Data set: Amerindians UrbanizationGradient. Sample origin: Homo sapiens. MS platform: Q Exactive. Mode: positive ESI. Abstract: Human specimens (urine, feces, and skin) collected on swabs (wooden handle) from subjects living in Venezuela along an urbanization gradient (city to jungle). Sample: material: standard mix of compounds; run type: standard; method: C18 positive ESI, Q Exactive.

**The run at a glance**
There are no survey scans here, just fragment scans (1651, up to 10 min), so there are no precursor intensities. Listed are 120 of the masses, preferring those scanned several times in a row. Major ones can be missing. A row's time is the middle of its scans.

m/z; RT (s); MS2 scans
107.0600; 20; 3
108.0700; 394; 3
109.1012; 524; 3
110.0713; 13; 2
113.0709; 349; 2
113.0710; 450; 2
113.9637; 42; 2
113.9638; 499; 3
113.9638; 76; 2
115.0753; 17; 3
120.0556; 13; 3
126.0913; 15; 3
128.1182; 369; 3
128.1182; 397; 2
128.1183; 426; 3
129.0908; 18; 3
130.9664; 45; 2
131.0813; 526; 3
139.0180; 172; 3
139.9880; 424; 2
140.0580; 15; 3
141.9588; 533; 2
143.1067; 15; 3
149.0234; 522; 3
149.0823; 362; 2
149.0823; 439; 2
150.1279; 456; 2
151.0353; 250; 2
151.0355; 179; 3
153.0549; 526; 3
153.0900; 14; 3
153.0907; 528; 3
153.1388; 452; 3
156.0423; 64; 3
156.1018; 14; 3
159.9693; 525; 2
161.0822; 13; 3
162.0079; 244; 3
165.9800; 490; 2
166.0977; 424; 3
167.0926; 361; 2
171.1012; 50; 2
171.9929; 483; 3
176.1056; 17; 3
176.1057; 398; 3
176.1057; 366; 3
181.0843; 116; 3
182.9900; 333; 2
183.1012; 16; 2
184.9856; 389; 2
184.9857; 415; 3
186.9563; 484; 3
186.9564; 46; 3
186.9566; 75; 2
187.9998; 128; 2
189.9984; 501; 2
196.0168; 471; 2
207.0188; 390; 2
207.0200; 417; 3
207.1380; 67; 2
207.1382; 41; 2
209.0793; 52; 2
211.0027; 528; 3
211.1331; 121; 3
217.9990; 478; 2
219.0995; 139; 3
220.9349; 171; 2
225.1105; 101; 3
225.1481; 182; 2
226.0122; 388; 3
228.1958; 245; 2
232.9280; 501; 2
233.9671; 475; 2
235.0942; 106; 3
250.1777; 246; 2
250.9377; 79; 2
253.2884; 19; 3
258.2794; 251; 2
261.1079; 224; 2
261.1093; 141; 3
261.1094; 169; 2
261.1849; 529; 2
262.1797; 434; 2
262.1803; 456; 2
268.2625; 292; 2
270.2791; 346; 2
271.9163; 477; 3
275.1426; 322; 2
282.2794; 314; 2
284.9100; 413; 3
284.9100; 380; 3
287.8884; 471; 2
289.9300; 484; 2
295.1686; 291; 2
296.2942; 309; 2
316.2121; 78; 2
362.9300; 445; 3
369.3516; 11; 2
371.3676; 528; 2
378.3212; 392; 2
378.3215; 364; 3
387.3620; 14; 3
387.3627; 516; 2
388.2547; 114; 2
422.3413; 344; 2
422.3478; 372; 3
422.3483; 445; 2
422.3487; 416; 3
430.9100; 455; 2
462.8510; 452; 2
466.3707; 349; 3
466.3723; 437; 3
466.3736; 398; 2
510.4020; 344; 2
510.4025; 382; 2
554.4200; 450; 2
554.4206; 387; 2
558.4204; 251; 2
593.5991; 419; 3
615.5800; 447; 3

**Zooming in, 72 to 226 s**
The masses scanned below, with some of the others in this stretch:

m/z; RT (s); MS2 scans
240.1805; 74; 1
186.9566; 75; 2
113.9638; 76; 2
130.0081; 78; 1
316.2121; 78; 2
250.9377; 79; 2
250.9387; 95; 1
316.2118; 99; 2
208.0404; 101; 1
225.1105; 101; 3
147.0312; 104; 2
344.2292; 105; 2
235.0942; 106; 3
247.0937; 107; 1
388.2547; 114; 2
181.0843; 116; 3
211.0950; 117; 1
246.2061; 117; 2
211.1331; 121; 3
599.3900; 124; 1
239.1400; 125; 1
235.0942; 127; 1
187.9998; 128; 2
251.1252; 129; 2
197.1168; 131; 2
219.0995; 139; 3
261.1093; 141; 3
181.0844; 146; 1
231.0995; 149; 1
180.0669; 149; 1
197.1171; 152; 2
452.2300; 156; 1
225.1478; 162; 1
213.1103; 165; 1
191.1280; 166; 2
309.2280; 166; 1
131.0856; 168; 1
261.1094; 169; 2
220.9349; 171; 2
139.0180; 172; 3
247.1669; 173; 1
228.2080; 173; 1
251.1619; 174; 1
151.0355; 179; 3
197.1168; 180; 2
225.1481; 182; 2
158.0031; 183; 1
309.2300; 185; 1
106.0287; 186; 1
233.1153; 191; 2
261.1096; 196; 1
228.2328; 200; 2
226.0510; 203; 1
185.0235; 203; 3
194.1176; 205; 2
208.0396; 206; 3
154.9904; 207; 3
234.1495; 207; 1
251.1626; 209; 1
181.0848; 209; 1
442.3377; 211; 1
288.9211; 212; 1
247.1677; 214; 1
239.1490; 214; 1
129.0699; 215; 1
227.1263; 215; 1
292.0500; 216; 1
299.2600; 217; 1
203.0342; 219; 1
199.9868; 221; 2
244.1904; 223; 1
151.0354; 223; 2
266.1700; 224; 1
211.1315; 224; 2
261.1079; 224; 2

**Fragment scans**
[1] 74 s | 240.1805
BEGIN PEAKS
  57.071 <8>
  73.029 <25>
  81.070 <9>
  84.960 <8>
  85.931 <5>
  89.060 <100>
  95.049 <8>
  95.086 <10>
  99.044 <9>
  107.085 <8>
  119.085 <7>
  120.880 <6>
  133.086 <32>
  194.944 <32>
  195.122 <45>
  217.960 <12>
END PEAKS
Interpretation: Likely 3,6,9,12-Tetraoxatetradecan-1-ol, CCOCCOCCOCCOCCO (C10H22O5, [M+NH4]+).
Fragment ions:
  195.122 C8H19O5+ loss of C2H7N
  119.085 C9H11+
  107.085 C8H11+
  99.044 C5H7O2+
  95.086 C7H11+
  95.049 C6H7O+
  89.060 C4H9O2+
  81.070 C6H9+
  73.029 C3H5O2+
  57.071 C4H9+
Possible structures for C10H22O5 [M+NH4]+ (probability):
  3,6,9,12-Tetraoxatetradecan-1-ol, CCOCCOCCOCCOCCO 0.71
  other 0.29

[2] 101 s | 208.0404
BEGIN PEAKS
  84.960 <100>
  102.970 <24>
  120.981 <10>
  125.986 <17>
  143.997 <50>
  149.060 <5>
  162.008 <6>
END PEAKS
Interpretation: Likely calcium adduct ion: CaC7H10N3O2+.

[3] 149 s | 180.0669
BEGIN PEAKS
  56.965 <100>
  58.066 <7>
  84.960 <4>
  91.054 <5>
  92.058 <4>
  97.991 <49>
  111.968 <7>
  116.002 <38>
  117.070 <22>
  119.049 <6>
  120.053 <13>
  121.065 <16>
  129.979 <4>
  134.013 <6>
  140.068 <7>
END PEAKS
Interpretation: Likely calcium adduct ion: CaC6H15NONa+.

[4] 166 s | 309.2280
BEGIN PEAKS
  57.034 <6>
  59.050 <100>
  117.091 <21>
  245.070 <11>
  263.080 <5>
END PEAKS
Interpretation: The ion is C15H33O6+. Class: Organooxygen compounds.
Fragment ions:
  117.091 C6H13O2+
  59.050 C3H7O+
  57.034 C3H5O+

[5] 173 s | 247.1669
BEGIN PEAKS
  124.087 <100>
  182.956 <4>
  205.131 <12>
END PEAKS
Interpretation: Best ion formula, uncertain: C12H19N6+. A better scan would help confirm this.
Fragment ions:
  205.131 C10H15N5+•
  124.087 C6H10N3+

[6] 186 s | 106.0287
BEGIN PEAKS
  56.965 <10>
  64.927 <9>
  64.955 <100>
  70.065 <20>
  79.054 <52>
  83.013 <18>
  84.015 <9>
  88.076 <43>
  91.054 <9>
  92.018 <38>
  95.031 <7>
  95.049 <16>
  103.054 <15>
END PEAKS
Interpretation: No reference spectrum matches. Formula: undetermined.

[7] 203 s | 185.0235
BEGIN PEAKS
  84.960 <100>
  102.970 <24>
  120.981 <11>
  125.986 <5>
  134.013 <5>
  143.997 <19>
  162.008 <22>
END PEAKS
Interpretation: Likely calcium adduct ion: CaC5H9N2O3+.

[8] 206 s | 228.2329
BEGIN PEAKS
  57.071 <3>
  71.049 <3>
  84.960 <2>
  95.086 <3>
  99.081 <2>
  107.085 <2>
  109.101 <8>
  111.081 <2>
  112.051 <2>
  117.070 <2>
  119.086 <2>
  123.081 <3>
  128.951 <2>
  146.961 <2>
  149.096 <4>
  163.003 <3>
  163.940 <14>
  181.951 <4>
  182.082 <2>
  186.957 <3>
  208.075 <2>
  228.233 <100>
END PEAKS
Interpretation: Best ion formula, uncertain: C14H30NO+. A better scan would help confirm this.

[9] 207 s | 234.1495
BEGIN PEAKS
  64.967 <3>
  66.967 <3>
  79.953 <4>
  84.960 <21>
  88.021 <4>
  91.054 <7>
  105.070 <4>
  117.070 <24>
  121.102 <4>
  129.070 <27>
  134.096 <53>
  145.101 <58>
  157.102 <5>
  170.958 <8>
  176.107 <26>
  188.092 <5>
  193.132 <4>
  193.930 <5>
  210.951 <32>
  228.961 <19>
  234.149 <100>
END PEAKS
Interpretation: Best ion formula, uncertain: C14H20NO2+.
Fragment ions:
  234.149 C14H20NO2+ (precursor)
  176.107 C11H14NO+ loss of C3H6O
  157.102 C12H13+ loss of C2H7NO2
  145.101 C11H13+ loss of C3H7NO2
  134.096 C9H12N+
  129.070 C10H9+
  121.102 C9H13+
  117.070 C9H9+
  105.070 C8H9+
  91.054 C7H7+

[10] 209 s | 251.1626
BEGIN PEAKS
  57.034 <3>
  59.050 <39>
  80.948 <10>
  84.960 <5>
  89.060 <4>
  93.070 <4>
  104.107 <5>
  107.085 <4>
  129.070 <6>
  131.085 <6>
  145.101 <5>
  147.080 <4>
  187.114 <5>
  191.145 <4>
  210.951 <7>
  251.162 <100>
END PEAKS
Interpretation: Best ion formula, uncertain: C13H24NaO3+. A better scan would help confirm this.
Fragment ions:
  251.162 C13H24NaO3+ (precursor)
  145.101 C11H13+
  131.085 C10H11+
  107.085 C8H11+
  93.070 C7H9+
  59.050 C3H7O+
  57.034 C3H5O+

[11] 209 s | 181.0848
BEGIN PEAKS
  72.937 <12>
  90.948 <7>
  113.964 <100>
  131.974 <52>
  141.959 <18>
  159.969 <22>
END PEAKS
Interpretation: Reads as inorganic or metal-containing ion.

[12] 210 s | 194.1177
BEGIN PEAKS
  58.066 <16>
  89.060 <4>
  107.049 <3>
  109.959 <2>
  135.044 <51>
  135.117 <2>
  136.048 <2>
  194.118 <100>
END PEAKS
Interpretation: [M]+ of C11H16NO2; best candidate, uncertain: (4-carboxyphenyl)methyl-trimethylazanium, C[N+](C)(C)Cc1ccc(C(=O)O)cc1.
Fragment ions:
  194.118 C11H16NO2+ (precursor)
  135.117 C10H15+ loss of CHNO2
  135.044 C8H7O2+ loss of C3H9N
  107.049 C7H7O+ loss of C4H9NO
  58.066 C3H8N+
Possible structures for C11H16NO2 [M]+ (probability):
  (4-carboxyphenyl)methyl-trimethylazanium, C[N+](C)(C)Cc1ccc(C(=O)O)cc1 0.56
  (3-carboxyphenyl)methyl-trimethylazanium, C[N+](C)(C)Cc1cccc(C(=O)O)c1 0.06
  other 0.38

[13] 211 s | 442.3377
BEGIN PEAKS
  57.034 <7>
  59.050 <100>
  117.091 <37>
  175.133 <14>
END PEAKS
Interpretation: Likely PPG (7), CC(O)COC(C)COC(C)COC(C)COC(C)COC(C)COC(C)CO (C21H44O8, [M+NH4]+). Class: Organooxygen compounds.
Fragment ions:
  175.133 C9H19O3+
  117.091 C6H13O2+
  59.050 C3H7O+
  57.034 C3H5O+
Possible structures for C21H44O8 [M+NH4]+ (probability):
  PPG (7), CC(O)COC(C)COC(C)COC(C)COC(C)COC(C)COC(C)CO 0.86
  CC(O)COCC(C)OCC(C)OCC(C)OCC(C)OCC(C)OCC(C)O 0.03
  other 0.11

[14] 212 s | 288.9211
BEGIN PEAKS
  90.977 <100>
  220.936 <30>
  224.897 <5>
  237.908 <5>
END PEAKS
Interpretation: Reads as inorganic or metal-containing ion. A better scan would help confirm this.

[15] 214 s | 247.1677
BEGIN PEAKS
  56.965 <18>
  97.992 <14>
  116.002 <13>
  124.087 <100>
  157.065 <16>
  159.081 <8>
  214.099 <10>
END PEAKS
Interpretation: Best ion formula, uncertain: C12H19N6+. A better scan would help confirm this.
Fragment ions:
  124.087 C6H10N3+

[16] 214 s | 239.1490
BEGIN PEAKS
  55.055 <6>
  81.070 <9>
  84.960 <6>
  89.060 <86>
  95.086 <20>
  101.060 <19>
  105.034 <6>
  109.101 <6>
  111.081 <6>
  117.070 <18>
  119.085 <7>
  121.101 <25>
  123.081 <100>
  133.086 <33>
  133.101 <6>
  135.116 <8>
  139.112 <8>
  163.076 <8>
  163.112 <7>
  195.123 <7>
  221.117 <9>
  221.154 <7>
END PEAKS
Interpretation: Likely pentaethylene glycol, OCCOCCOCCOCCOCCO or a close isomer (C10H22O6, [M+H]+). Class: Organooxygen compounds.
Fragment ions:
  195.123 C8H19O5+ loss of C2H4O
  139.112 C9H15O+
  133.086 C6H13O3+
  123.081 C8H11O+
  121.101 C9H13+
  119.085 C9H11+
  117.070 C9H9+
  111.081 C7H11O+
  109.101 C8H13+
  105.034 C7H5O+
  101.060 C5H9O2+
  95.086 C7H11+
  89.060 C4H9O2+
  81.070 C6H9+
  55.055 C4H7+
Possible structures for C10H22O6 [M+H]+ (probability):
  pentaethylene glycol, OCCOCCOCCOCCOCCO 0.38
  other 0.62

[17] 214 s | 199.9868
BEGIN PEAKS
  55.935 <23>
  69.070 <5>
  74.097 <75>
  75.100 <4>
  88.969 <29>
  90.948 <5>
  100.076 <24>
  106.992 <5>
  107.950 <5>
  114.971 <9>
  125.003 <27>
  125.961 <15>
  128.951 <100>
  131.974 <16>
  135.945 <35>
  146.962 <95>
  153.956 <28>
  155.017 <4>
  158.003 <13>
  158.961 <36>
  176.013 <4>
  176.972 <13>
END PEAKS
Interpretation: Reads as inorganic or metal-containing ion.

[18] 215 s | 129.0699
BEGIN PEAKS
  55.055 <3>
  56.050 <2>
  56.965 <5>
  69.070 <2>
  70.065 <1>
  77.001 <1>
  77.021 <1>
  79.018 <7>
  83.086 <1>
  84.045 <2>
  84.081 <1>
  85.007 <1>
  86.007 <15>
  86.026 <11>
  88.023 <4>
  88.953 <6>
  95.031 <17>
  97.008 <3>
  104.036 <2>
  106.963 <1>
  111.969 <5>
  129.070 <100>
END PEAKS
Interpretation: Best ion formula, uncertain: C10H9+.

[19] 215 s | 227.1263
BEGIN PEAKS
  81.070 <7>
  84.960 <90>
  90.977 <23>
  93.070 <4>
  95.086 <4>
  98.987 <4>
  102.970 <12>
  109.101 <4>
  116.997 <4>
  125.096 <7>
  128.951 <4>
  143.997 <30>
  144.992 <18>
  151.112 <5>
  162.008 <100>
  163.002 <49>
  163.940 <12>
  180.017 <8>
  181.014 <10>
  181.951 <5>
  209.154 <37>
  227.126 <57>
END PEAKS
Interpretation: Best ion formula, uncertain: C10H20NaO4+. The call may need more than this one scan. Much of the strong signal is not assigned to this ion.

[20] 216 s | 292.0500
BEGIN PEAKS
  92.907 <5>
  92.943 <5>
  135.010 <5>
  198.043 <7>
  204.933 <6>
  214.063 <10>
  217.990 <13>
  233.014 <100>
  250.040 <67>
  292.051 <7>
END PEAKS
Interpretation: Ion C12H16Cl2NO3+, likely [M+H]+ of C12H15Cl2NO3; structure open.
Fragment ions:
  292.051 C12H16Cl2NO3+ (precursor)
  250.040 C10H14Cl2NO2+ loss of C2H2O
  233.014 C10H11Cl2O2+ loss of C2H5NO
  217.990 C9H8Cl2O2+•
  214.063 C10H13ClNO2+ loss of C2H3ClO

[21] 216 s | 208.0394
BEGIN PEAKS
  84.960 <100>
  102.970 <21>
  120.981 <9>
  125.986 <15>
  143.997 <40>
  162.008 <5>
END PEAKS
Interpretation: Likely calcium adduct ion: CaC7H10N3O2+.

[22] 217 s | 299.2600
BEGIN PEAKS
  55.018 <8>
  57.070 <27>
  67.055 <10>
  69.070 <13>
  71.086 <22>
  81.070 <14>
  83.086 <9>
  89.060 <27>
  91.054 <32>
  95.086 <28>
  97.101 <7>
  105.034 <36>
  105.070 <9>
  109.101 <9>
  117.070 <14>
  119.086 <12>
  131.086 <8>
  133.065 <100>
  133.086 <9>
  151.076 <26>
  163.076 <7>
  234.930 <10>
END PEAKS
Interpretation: Ion C18H35O3+, likely [M+H]+ of C18H34O3; structure open.
Fragment ions:
  131.086 C10H11+
  119.086 C9H11+
  117.070 C9H9+
  109.101 C8H13+
  105.070 C8H9+
  97.101 C7H13+
  95.086 C7H11+
  91.054 C7H7+
  83.086 C6H11+
  81.070 C6H9+
  71.086 C5H11+
  69.070 C5H9+
  67.055 C5H7+
  57.070 C4H9+
  55.018 C3H3O+

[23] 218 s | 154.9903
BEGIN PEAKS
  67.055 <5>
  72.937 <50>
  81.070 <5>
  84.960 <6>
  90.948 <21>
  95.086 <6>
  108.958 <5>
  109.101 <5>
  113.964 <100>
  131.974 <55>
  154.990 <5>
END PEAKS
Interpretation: Reads as inorganic or metal-containing ion.

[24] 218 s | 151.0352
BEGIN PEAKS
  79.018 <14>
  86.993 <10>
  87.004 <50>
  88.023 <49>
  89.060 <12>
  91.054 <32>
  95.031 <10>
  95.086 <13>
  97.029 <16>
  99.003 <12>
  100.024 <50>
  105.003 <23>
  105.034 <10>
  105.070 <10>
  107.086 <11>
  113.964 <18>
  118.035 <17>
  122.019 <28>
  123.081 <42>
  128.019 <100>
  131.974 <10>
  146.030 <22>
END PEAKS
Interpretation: Likely magnesium adduct ion: MgC5H7N2O2+.

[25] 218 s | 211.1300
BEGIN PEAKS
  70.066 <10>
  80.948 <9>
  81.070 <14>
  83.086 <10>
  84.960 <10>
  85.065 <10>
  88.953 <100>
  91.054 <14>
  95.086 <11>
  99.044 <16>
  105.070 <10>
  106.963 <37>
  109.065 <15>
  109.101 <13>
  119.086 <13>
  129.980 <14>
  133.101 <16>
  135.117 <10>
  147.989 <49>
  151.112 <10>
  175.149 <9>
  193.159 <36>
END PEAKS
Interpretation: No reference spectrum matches. Formula: undetermined. Small ions: 83.086 C6H11+.

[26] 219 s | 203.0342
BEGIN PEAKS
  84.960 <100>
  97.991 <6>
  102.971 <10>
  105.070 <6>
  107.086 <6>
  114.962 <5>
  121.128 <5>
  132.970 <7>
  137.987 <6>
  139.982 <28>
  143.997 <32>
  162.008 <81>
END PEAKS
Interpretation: Likely calcium adduct ion: CaC5H11N2O4+.

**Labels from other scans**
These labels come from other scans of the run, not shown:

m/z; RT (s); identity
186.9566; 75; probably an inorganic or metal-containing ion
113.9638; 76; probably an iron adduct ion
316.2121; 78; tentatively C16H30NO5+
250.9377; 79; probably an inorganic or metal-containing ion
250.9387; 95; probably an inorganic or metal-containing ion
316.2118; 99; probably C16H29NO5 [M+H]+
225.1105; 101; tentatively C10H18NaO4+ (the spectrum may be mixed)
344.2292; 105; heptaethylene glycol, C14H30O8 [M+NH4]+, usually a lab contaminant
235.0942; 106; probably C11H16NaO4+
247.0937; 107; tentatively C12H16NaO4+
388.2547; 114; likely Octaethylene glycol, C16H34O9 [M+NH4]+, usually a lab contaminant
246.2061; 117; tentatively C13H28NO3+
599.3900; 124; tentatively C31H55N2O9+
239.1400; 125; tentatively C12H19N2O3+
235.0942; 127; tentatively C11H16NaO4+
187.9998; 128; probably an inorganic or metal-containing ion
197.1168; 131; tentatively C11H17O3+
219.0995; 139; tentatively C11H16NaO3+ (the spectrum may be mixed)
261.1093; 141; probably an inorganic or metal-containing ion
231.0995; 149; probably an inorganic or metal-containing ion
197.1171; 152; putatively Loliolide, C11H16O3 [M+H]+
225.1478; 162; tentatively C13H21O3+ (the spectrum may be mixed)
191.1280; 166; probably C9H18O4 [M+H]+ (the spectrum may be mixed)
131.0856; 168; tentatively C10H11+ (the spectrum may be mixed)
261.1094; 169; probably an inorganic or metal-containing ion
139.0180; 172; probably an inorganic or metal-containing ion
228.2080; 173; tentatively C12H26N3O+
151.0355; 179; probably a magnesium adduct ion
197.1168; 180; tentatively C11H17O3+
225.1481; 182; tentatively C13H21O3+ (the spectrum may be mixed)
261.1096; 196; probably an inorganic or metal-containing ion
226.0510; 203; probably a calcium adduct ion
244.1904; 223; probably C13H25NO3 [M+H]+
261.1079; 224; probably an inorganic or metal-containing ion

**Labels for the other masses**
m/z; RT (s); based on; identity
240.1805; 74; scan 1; likely 3,6,9,12-Tetraoxatetradecan-1-ol, C10H22O5 [M+NH4]+, usually a lab contaminant
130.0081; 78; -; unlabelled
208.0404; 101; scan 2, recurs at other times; probably a calcium adduct ion (perhaps background, or a peak's tail)
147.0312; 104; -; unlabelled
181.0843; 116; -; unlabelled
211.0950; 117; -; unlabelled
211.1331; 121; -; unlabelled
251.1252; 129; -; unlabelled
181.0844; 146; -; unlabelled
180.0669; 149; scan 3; probably a calcium adduct ion
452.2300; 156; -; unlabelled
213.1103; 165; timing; probably [M+Na]+ of the molecule that gives 191.1280 (C9H18O4)
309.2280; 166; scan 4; C15H33O6+
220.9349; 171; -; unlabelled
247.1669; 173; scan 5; tentatively C12H19N6+
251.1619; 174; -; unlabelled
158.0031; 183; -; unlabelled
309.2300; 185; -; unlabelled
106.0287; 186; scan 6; unlabelled
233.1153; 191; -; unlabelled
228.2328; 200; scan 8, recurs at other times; tentatively C14H30NO+ (perhaps background, or a peak's tail)
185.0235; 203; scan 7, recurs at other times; probably a calcium adduct ion (perhaps background, or a peak's tail)
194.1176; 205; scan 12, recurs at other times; tentatively (4-carboxyphenyl)methyl-trimethylazanium, C11H16NO2 [M]+, usually a lab contaminant (perhaps background, or a peak's tail)
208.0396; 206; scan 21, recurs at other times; probably a calcium adduct ion (perhaps background, or a peak's tail)
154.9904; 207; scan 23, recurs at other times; probably an inorganic or metal-containing ion (perhaps background, or a peak's tail)
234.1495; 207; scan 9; tentatively C14H20NO2+
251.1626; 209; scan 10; tentatively C13H24NaO3+
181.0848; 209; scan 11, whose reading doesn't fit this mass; unlabelled
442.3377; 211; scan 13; likely PPG (7), C21H44O8 [M+NH4]+, usually a lab contaminant
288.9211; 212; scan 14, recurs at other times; probably an inorganic or metal-containing ion (perhaps background, or a peak's tail)
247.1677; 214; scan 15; tentatively C12H19N6+
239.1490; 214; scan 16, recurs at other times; likely pentaethylene glycol or an isomer, C10H22O6 [M+H]+, usually a lab contaminant (perhaps background, or a peak's tail)
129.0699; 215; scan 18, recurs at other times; tentatively C10H9+ (perhaps background, or a peak's tail)
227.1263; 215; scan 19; tentatively C10H20NaO4+ (the spectrum may be mixed)
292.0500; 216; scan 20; probably C12H15Cl2NO3 [M+H]+
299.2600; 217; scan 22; probably C18H34O3 [M+H]+
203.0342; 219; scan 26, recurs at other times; probably a calcium adduct ion (perhaps background, or a peak's tail)
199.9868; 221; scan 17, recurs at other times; probably an inorganic or metal-containing ion (perhaps background, or a peak's tail)
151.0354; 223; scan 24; probably a magnesium adduct ion
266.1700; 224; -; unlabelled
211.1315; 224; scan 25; unlabelled

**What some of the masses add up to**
- At 166 s, 2 masses probably come from one molecule, C9H18O4: 191.1280 [M+H]+ and 213.1103 [M+Na]+.